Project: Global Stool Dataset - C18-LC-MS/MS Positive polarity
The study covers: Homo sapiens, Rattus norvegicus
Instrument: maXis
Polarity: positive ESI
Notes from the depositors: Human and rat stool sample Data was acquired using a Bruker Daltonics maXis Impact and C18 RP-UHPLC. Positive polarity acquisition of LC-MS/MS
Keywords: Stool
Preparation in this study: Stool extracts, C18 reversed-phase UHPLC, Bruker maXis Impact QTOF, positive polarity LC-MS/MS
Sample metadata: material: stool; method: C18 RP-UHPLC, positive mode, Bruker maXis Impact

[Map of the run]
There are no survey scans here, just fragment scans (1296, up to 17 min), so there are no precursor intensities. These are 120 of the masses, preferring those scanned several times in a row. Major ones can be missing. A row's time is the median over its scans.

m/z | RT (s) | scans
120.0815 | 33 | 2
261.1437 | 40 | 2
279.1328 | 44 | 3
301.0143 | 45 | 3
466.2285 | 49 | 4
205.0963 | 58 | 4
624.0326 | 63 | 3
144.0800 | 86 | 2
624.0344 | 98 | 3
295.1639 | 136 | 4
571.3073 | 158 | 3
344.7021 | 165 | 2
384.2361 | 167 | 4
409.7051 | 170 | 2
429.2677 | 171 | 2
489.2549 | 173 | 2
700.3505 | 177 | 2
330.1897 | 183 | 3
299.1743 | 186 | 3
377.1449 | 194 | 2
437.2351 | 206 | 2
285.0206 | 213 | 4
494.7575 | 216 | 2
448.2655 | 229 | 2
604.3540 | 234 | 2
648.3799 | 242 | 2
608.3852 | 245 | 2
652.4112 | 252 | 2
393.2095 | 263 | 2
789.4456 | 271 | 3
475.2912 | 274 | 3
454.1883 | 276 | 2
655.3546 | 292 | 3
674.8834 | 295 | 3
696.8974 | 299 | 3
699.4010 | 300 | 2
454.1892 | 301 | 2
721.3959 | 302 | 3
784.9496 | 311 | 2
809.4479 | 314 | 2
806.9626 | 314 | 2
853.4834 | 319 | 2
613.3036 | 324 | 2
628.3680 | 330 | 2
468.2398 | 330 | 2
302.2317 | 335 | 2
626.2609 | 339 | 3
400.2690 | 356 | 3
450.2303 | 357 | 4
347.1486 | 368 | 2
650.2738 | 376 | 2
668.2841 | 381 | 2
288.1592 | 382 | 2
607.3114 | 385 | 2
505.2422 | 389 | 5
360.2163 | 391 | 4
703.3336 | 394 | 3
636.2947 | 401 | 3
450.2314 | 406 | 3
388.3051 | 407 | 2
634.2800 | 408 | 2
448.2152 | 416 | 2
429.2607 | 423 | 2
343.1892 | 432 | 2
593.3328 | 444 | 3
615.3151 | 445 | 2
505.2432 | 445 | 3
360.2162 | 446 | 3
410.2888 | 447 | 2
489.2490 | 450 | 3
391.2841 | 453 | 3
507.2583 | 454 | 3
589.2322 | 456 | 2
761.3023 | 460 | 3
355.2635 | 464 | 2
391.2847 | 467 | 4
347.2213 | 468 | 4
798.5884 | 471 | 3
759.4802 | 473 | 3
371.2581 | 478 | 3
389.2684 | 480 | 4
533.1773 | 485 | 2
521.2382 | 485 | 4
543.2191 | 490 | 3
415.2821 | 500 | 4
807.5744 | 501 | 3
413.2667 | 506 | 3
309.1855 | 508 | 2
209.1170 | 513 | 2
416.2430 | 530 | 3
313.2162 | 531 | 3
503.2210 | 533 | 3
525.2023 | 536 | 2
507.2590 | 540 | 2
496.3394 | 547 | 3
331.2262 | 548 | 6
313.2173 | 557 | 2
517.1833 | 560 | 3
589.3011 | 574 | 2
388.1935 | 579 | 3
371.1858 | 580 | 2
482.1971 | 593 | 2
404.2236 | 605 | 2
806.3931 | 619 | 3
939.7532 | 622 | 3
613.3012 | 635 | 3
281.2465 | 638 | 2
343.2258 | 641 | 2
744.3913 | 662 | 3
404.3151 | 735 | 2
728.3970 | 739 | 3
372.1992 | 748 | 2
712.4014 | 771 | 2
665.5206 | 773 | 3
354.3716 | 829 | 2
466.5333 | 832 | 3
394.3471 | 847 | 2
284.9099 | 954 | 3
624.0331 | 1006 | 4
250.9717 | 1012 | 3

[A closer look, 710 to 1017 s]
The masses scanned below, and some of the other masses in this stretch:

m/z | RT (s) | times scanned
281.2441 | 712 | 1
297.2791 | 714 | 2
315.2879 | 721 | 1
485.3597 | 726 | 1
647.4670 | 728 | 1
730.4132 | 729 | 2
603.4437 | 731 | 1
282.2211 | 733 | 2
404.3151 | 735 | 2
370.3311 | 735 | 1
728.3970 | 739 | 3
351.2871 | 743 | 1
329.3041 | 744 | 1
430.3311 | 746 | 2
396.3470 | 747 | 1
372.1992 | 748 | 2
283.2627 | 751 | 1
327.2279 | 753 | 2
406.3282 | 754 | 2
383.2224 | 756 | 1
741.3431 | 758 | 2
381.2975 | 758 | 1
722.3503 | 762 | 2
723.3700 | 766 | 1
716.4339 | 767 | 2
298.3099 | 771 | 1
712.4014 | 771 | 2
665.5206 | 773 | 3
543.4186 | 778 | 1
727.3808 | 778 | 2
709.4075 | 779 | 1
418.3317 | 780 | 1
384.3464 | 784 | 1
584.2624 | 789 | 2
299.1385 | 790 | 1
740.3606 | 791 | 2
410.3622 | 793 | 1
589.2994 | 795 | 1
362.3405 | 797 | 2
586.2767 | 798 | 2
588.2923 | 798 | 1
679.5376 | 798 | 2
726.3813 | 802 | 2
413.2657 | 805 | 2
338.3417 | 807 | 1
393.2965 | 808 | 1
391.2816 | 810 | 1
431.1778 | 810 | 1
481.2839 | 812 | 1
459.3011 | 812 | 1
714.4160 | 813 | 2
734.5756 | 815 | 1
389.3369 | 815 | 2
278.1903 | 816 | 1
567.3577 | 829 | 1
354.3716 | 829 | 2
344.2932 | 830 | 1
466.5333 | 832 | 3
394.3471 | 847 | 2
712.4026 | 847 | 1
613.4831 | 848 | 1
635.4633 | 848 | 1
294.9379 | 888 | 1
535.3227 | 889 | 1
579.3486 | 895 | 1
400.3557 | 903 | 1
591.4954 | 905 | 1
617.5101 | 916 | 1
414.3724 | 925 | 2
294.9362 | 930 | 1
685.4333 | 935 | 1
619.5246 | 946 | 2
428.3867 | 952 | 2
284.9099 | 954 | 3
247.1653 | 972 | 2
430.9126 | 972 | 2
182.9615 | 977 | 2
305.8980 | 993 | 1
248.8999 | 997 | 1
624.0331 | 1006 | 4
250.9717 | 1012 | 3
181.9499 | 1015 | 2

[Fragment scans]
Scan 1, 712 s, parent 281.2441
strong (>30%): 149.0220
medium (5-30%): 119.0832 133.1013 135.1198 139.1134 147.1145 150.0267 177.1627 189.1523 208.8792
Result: Unassigned.

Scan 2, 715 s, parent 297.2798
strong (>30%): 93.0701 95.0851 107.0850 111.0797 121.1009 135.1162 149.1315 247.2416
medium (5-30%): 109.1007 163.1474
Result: Tentatively the lipid FA 18:1 methyl ester (C19H36O2, [M+H]+). Confidence 0.57.
Peaks:
93.0701: C7H9+
95.0851: C7H11+
107.0850: C8H11+
109.1007: C8H13+
111.0797: C7H11O+
121.1009: C9H13+
135.1162: C10H15+
149.1315: C11H17+
163.1474: C12H19+
247.2416: C18H31+

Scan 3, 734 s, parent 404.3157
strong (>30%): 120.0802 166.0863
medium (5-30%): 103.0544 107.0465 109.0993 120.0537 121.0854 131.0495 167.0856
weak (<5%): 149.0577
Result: [M+H]+ of C25H41NO3. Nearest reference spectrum Phe-C16:0, C(CCCCCC)CCCCCCCCC(=O)NC(Cc1ccccc1)C(=O)O; the fit is partial, so an isomer is as likely. Could also be FA 16:0 amide of phenylalanine.
Peaks:
103.0544: C8H7+
120.0802: C8H10N+
131.0495: C9H7O+
166.0863: C9H12NO2+
167.0856: C13H11+

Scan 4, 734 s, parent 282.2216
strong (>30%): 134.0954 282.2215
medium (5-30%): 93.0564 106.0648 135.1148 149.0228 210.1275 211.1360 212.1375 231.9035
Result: [M+H]+ of C20H27N; probably DBDPA, CC(C)(C)c1ccc(Nc2ccc(C(C)(C)C)cc2)cc1 or a near isomer. Confidence 0.74. Likely class: Benzene and substituted derivatives.
Ranked candidates for C20H27N [M+H]+:
DBDPA, CC(C)(C)c1ccc(Nc2ccc(C(C)(C)C)cc2)cc1, p=45%
N-phenyl-4-(2,4,4-trimethylpentan-2-yl)aniline, CC(C)(C)CC(C)(C)c1ccc(Nc2ccccc2)cc1, p=13%
something else, p=42%
Peaks:
106.0648: C7H8N+
134.0954: C9H12N+
210.1275: C15H16N+ loss of C5H12
211.1360: C15H17N+•
282.2215: C20H28N+ precursor

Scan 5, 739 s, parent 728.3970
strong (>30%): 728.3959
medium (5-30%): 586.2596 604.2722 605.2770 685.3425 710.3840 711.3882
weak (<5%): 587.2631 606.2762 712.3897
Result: Mass differences fit H2O to 710.3840.

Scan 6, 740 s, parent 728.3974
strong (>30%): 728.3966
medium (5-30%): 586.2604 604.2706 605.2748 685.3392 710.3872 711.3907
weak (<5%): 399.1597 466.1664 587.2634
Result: Formula C42H51F2N5O4 ([M+H]+), rings plus double bonds: 19. No structure assigned.
Peaks:
586.2604: C33H34F2N5O3+
604.2706: C33H36F2N5O4+
685.3392: C39H45F2N5O4+•
710.3872: C42H50F2N5O3+ loss of H2O
728.3966: C42H52F2N5O4+ precursor

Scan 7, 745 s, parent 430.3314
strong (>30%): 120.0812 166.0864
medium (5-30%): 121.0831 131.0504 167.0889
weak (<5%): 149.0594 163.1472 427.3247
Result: Ion formula C27H44NO3+; adduct and structure open. A better scan would help confirm this. Confidence 0.96.
Peaks:
120.0812: C8H10N+
149.0594: C9H9O2+
163.1472: C12H19+
166.0864: C9H12NO2+

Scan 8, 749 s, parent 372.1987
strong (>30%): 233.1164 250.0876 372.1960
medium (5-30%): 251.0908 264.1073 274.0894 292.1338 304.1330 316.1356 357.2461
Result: Mass differences fit C4H8 to 316.1356.

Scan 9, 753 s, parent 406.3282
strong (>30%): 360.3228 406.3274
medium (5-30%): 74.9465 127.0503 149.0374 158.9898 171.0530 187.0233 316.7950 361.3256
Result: Ion formula probably C25H44NO3+. A better scan would help confirm this. Confidence 0.79.
Peaks:
360.3228: C24H42NO+ loss of CH2O2
406.3274: C25H44NO3+ precursor

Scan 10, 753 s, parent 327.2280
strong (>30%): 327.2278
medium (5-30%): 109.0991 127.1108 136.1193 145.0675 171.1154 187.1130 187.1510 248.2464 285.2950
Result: Ion formula probably C20H32NaO2+. A better scan would help confirm this.

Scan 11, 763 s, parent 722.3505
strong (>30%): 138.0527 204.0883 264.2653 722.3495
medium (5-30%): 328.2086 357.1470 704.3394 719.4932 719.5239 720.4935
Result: Mass differences fit H2O to 704.3394.

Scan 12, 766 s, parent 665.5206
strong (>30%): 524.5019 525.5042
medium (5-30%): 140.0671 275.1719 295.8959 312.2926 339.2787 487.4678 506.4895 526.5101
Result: Ion formula probably C35H74N2O7P+. Confidence 0.57.
Peaks:
487.4678: C30H63O4+
506.4895: C33H64NO2+
524.5019: C33H66NO3+

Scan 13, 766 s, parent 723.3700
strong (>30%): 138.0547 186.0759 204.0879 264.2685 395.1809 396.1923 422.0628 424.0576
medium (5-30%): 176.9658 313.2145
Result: By mass alone: 138.0547 C7H8NO2+.

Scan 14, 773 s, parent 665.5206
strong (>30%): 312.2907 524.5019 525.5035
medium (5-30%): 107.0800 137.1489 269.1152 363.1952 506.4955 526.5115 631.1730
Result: Tentatively the lipid PE-Cer 33:0;O3 (C35H73N2O7P, [M+H]+). Confidence 0.56.
Peaks:
524.5019: C33H66NO3+

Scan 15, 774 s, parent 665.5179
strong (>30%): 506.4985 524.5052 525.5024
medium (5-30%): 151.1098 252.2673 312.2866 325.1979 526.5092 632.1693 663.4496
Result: C35H74N2O7P+; most likely C35H73N2O7P as [M+H]+. No structure assigned. A better scan would help confirm this. Confidence 0.74.
Peaks:
252.2673: C17H34N+

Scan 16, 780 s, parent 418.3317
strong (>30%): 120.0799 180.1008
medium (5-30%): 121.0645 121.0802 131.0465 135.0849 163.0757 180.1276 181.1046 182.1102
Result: C26H44NO3+; most likely C26H43NO3 as [M+H]+. No structure assigned. Confidence 0.88. Likely class: Carboxylic acids and derivatives.
Ranked candidates for C26H43NO3 [M+H]+:
3-(hexadecanoylamino)-4-phenylbutanoic acid, CCCCCCCCCCCCCCCC(=O)NC(CC(=O)O)Cc1ccccc1, p=10%
methyl (2S)-2-(hexadecanoylamino)-3-phenylpropanoate, CCCCCCCCCCCCCCCC(=O)NC(Cc1ccccc1)C(=O)OC (in silico), p=9%
Phe-C17:0, CCCCCCCCCCCCCCCCC(=O)NC(Cc1ccccc1)C(=O)O (in silico), p=4%
something else, p=77%
Peaks:
120.0799: C8H10N+
121.0645: C8H9O+
163.0757: C10H11O2+
180.1008: C10H14NO2+

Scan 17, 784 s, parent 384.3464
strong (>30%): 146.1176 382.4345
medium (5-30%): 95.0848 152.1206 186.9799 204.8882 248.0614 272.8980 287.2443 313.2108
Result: Ion formula C23H46NO3+; adduct and structure open. Some main peaks are unassigned, so the spectrum may be mixed.

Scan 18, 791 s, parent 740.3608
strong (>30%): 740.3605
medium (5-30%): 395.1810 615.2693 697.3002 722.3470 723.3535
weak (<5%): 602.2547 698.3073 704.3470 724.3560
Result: Mass differences fit H2O to 722.3470.

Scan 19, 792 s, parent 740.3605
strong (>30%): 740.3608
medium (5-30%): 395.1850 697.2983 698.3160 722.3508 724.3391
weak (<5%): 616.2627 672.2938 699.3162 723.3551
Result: Mass differences fit H2O to 722.3508, C5H8 to 672.2938.

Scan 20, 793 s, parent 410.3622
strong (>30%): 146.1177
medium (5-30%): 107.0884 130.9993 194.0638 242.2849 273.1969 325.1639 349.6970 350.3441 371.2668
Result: Ion formula probably C25H48NO3+. Confidence 0.81.
Peaks:
146.1177: C7H16NO2+
242.2849: C16H36N+

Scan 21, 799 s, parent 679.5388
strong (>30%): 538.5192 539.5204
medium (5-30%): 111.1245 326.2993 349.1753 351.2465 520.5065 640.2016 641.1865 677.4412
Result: Probably PE-Cer 34:0;O3, C36H75N2O7P, as [M+H]+. Confidence 0.71.
Peaks:
520.5065: C34H66NO2+
538.5192: C34H68NO3+

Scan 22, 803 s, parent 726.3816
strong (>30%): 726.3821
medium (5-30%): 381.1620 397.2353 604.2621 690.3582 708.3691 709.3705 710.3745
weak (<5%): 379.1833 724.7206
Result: Mass differences fit H2O to 708.3691, 2 H2O to 690.3582.

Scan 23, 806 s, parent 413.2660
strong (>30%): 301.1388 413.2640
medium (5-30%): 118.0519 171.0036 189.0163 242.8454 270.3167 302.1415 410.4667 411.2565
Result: Tentatively Diisooctyl phthalate, CC(C)CCCCCOC(=O)c1ccccc1C(=O)OCCCCCC(C)C or a related isomer (C24H38O4, [M+Na]+).

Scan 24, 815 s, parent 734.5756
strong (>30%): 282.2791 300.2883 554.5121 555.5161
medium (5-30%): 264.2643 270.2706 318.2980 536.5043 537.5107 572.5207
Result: Probably HexCer 34:0;O4, C40H79NO10, as [M+H]+. Confidence 0.89.
Peaks:
282.2791: C18H36NO+
300.2883: C18H38NO2+
318.2980: C18H40NO3+
536.5043: C34H66NO3+
554.5121: C34H68NO4+
572.5207: C34H70NO5+

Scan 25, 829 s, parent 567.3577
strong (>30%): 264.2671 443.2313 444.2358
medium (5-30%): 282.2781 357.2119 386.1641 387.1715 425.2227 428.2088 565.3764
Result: Not annotated.

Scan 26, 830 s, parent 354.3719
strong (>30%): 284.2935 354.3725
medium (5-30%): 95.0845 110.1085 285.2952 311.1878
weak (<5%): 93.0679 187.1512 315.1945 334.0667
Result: C23H48NO+; most likely C23H47NO as [M+H]+. No structure assigned.

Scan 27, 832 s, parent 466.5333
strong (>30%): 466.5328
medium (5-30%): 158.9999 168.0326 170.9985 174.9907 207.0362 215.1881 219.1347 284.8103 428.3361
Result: Ion formula probably C32H68N+. Some main peaks are unassigned, so the spectrum may be mixed.

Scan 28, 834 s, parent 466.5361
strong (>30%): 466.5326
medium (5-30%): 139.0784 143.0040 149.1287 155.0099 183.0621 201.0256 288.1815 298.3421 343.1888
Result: Ion formula probably C32H68N+. A better scan would help confirm this. Some main peaks are unassigned, so the spectrum may be mixed.

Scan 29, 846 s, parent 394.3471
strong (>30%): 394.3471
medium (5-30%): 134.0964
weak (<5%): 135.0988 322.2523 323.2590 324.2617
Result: [M+H]+ of C28H43N, probably DODPA, CC(C)(C)CC(C)(C)c1ccc(Nc2ccc(C(C)(C)CC(C)(C)C)cc2)cc1. Confidence 0.71. Likely class: Benzene and substituted derivatives.
Ranked candidates for C28H43N [M+H]+:
DODPA, CC(C)(C)CC(C)(C)c1ccc(Nc2ccc(C(C)(C)CC(C)(C)C)cc2)cc1, p=71%
CCCCCC(C)(C)c1ccc(Nc2ccc(C(C)(C)CCCCC)cc2)cc1, p=12%
CCC(C)(C)C(C)(C)c1ccc(Nc2ccc(C(C)(C)C(C)(C)CC)cc2)cc1, p=4%
something else, p=13%
Peaks:
134.0964: C9H12N+
322.2523: C23H32N+ from *C(C)(C)c1ccc(Nc2ccc(C(C)(C)CC(C)(C)C)cc2)cc1
323.2590: C23H33N+•
394.3471: C28H44N+ precursor

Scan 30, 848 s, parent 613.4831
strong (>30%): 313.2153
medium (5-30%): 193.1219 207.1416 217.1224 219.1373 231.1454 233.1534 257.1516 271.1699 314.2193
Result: C39H65O5+; most likely C39H64O5 as [M+H]+. No structure assigned. Confidence 0.71.
Peaks:
193.1219: C12H17O2+
217.1224: C14H17O2+
219.1373: C14H19O2+
233.1534: C15H21O2+
257.1516: C17H21O2+
271.1699: C18H23O2+
313.2153: C21H29O2+

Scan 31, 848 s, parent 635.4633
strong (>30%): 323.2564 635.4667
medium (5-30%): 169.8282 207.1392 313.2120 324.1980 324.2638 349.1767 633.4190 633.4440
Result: Comes out with scan 30, and together they fit one molecule, C39H64O5, as [M+H]+ there and [M+Na]+ here. So this ion is probably C39H64NaO5+.

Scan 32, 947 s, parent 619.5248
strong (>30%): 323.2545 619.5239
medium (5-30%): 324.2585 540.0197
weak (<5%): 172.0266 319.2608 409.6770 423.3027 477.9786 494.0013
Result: Ion formula probably C37H72NaO5+. This ion alone may not settle the call. Confidence 0.79.
Peaks:
323.2545: C18H36NaO3+
619.5239: C37H72NaO5+ precursor

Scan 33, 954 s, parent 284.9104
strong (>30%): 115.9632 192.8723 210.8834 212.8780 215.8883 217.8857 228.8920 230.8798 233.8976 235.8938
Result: Likely inorganic or metal-containing ion. Confidence 0.65.

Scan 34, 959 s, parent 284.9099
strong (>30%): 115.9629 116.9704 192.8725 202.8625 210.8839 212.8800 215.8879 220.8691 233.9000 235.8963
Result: Likely inorganic or metal-containing ion. Confidence 0.80.

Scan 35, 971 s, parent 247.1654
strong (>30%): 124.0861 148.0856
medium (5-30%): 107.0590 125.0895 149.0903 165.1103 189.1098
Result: Ion formula probably C12H19N6+. A better scan would help confirm this. Confidence 0.78.
Peaks:
124.0861: C6H10N3+
148.0856: C8H10N3+ loss of C4H9N3

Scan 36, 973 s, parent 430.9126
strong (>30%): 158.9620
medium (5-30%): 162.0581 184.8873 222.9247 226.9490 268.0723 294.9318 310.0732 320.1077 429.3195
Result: Likely salt cluster ion. A better scan would help confirm this. Confidence 0.74.

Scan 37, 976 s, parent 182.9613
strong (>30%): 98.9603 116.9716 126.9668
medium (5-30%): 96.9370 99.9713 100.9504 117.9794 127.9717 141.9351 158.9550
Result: Likely inorganic or metal-containing ion. Confidence 0.80.

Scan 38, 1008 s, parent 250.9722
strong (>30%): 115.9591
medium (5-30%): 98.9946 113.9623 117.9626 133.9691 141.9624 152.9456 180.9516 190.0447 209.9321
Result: Likely inorganic or metal-containing ion. Confidence 0.65.

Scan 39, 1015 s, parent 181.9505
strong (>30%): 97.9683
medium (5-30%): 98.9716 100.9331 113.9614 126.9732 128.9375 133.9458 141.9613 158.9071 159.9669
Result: Likely inorganic or metal-containing ion. Confidence 0.65.

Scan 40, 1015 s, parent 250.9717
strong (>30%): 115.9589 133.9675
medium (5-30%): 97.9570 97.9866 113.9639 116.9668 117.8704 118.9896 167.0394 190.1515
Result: Likely inorganic or metal-containing ion. Confidence 0.65.

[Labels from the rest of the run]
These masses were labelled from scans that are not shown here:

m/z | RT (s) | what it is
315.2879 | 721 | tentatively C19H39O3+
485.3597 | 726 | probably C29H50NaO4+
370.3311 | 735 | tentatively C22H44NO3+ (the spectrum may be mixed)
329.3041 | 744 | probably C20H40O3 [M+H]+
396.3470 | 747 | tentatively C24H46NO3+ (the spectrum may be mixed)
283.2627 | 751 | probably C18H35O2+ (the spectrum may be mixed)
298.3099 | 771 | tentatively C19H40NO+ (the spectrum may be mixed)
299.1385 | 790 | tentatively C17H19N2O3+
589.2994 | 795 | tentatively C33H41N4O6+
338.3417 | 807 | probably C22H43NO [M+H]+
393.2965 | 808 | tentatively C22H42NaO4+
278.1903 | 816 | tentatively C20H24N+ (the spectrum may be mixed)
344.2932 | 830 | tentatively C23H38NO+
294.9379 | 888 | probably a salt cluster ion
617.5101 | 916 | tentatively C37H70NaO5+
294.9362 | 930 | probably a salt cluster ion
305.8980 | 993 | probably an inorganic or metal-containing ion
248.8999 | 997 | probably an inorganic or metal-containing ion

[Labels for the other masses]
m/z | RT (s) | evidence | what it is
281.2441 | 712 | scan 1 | unassigned
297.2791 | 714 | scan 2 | tentatively FA 18:1 methyl ester, C19H36O2 [M+H]+
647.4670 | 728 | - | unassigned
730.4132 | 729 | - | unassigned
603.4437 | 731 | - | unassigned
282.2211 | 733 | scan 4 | likely DBDPA or an isomer, C20H27N [M+H]+, usually a lab contaminant
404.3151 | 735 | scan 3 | tentatively Phe-C16:0 or an isomer, C25H41NO3 [M+H]+
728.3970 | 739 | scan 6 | probably C42H51F2N5O4 [M+H]+
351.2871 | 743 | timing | probably [M+Na]+ of the molecule that gives 329.3041 (C20H40O3)
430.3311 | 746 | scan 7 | probably C27H44NO3+
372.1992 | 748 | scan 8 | unassigned
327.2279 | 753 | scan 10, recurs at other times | tentatively C20H32NaO2+ (perhaps background, or a peak's tail)
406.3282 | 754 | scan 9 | tentatively C25H44NO3+
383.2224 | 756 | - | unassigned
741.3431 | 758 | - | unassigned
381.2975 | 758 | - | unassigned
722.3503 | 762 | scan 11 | unassigned
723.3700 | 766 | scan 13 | unassigned
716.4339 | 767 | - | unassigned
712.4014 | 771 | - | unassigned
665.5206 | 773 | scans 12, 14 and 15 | tentatively PE-Cer 33:0;O3, C35H73N2O7P [M+H]+
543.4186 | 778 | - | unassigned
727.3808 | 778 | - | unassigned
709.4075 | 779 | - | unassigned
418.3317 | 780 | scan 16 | probably C26H43NO3 [M+H]+
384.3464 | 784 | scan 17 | probably C23H46NO3+ (the spectrum may be mixed)
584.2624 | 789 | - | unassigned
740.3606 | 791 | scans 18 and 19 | unassigned
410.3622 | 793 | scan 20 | tentatively C25H48NO3+
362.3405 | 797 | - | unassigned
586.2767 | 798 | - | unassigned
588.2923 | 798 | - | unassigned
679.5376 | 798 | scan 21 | likely PE-Cer 34:0;O3, C36H75N2O7P [M+H]+
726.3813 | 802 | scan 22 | unassigned
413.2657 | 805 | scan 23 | tentatively Diisooctyl phthalate or an isomer, C24H38O4 [M+Na]+, usually a lab contaminant
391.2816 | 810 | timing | probably [M+H]+ of the molecule that gives 413.2657 (tentatively Diisooctyl phthalate or an isomer), usually a lab contaminant
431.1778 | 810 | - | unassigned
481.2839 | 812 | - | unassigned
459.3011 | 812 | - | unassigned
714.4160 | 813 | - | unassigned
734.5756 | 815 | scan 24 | likely HexCer 34:0;O4, C40H79NO10 [M+H]+
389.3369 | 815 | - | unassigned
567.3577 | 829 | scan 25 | unassigned
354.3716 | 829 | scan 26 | probably C23H47NO [M+H]+
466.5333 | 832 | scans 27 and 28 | tentatively C32H68N+ (the spectrum may be mixed)
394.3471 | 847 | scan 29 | likely DODPA, C28H43N [M+H]+, usually a lab contaminant
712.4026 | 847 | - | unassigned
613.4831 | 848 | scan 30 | probably C39H64O5 [M+H]+
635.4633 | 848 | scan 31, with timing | probably [M+Na]+ of the molecule that gives 613.4831 (C39H64O5)
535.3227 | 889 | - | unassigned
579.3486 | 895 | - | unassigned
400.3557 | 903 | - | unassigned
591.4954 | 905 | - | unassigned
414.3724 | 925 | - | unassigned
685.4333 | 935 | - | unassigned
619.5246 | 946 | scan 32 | tentatively C37H72NaO5+
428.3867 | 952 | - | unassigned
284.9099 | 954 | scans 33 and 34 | probably an inorganic or metal-containing ion
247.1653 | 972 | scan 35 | tentatively C12H19N6+
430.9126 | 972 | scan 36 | probably a salt cluster ion
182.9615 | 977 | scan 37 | probably an inorganic or metal-containing ion
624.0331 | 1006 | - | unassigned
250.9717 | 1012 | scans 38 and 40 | probably an inorganic or metal-containing ion
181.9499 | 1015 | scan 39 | probably an inorganic or metal-containing ion

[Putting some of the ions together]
- At 744 s, 2 masses probably come from one molecule, C20H40O3: 329.3041 [M+H]+ and 351.2871 [M+Na]+.
- At 805 s, 2 masses probably come from one molecule, tentatively Diisooctyl phthalate or an isomer (C24H38O4), usually a lab contaminant: 413.2657 [M+Na]+ and 391.2816 [M+H]+.
- At 848 s, 2 masses probably come from one molecule, C39H64O5: 613.4831 [M+H]+ and 635.4633 [M+Na]+.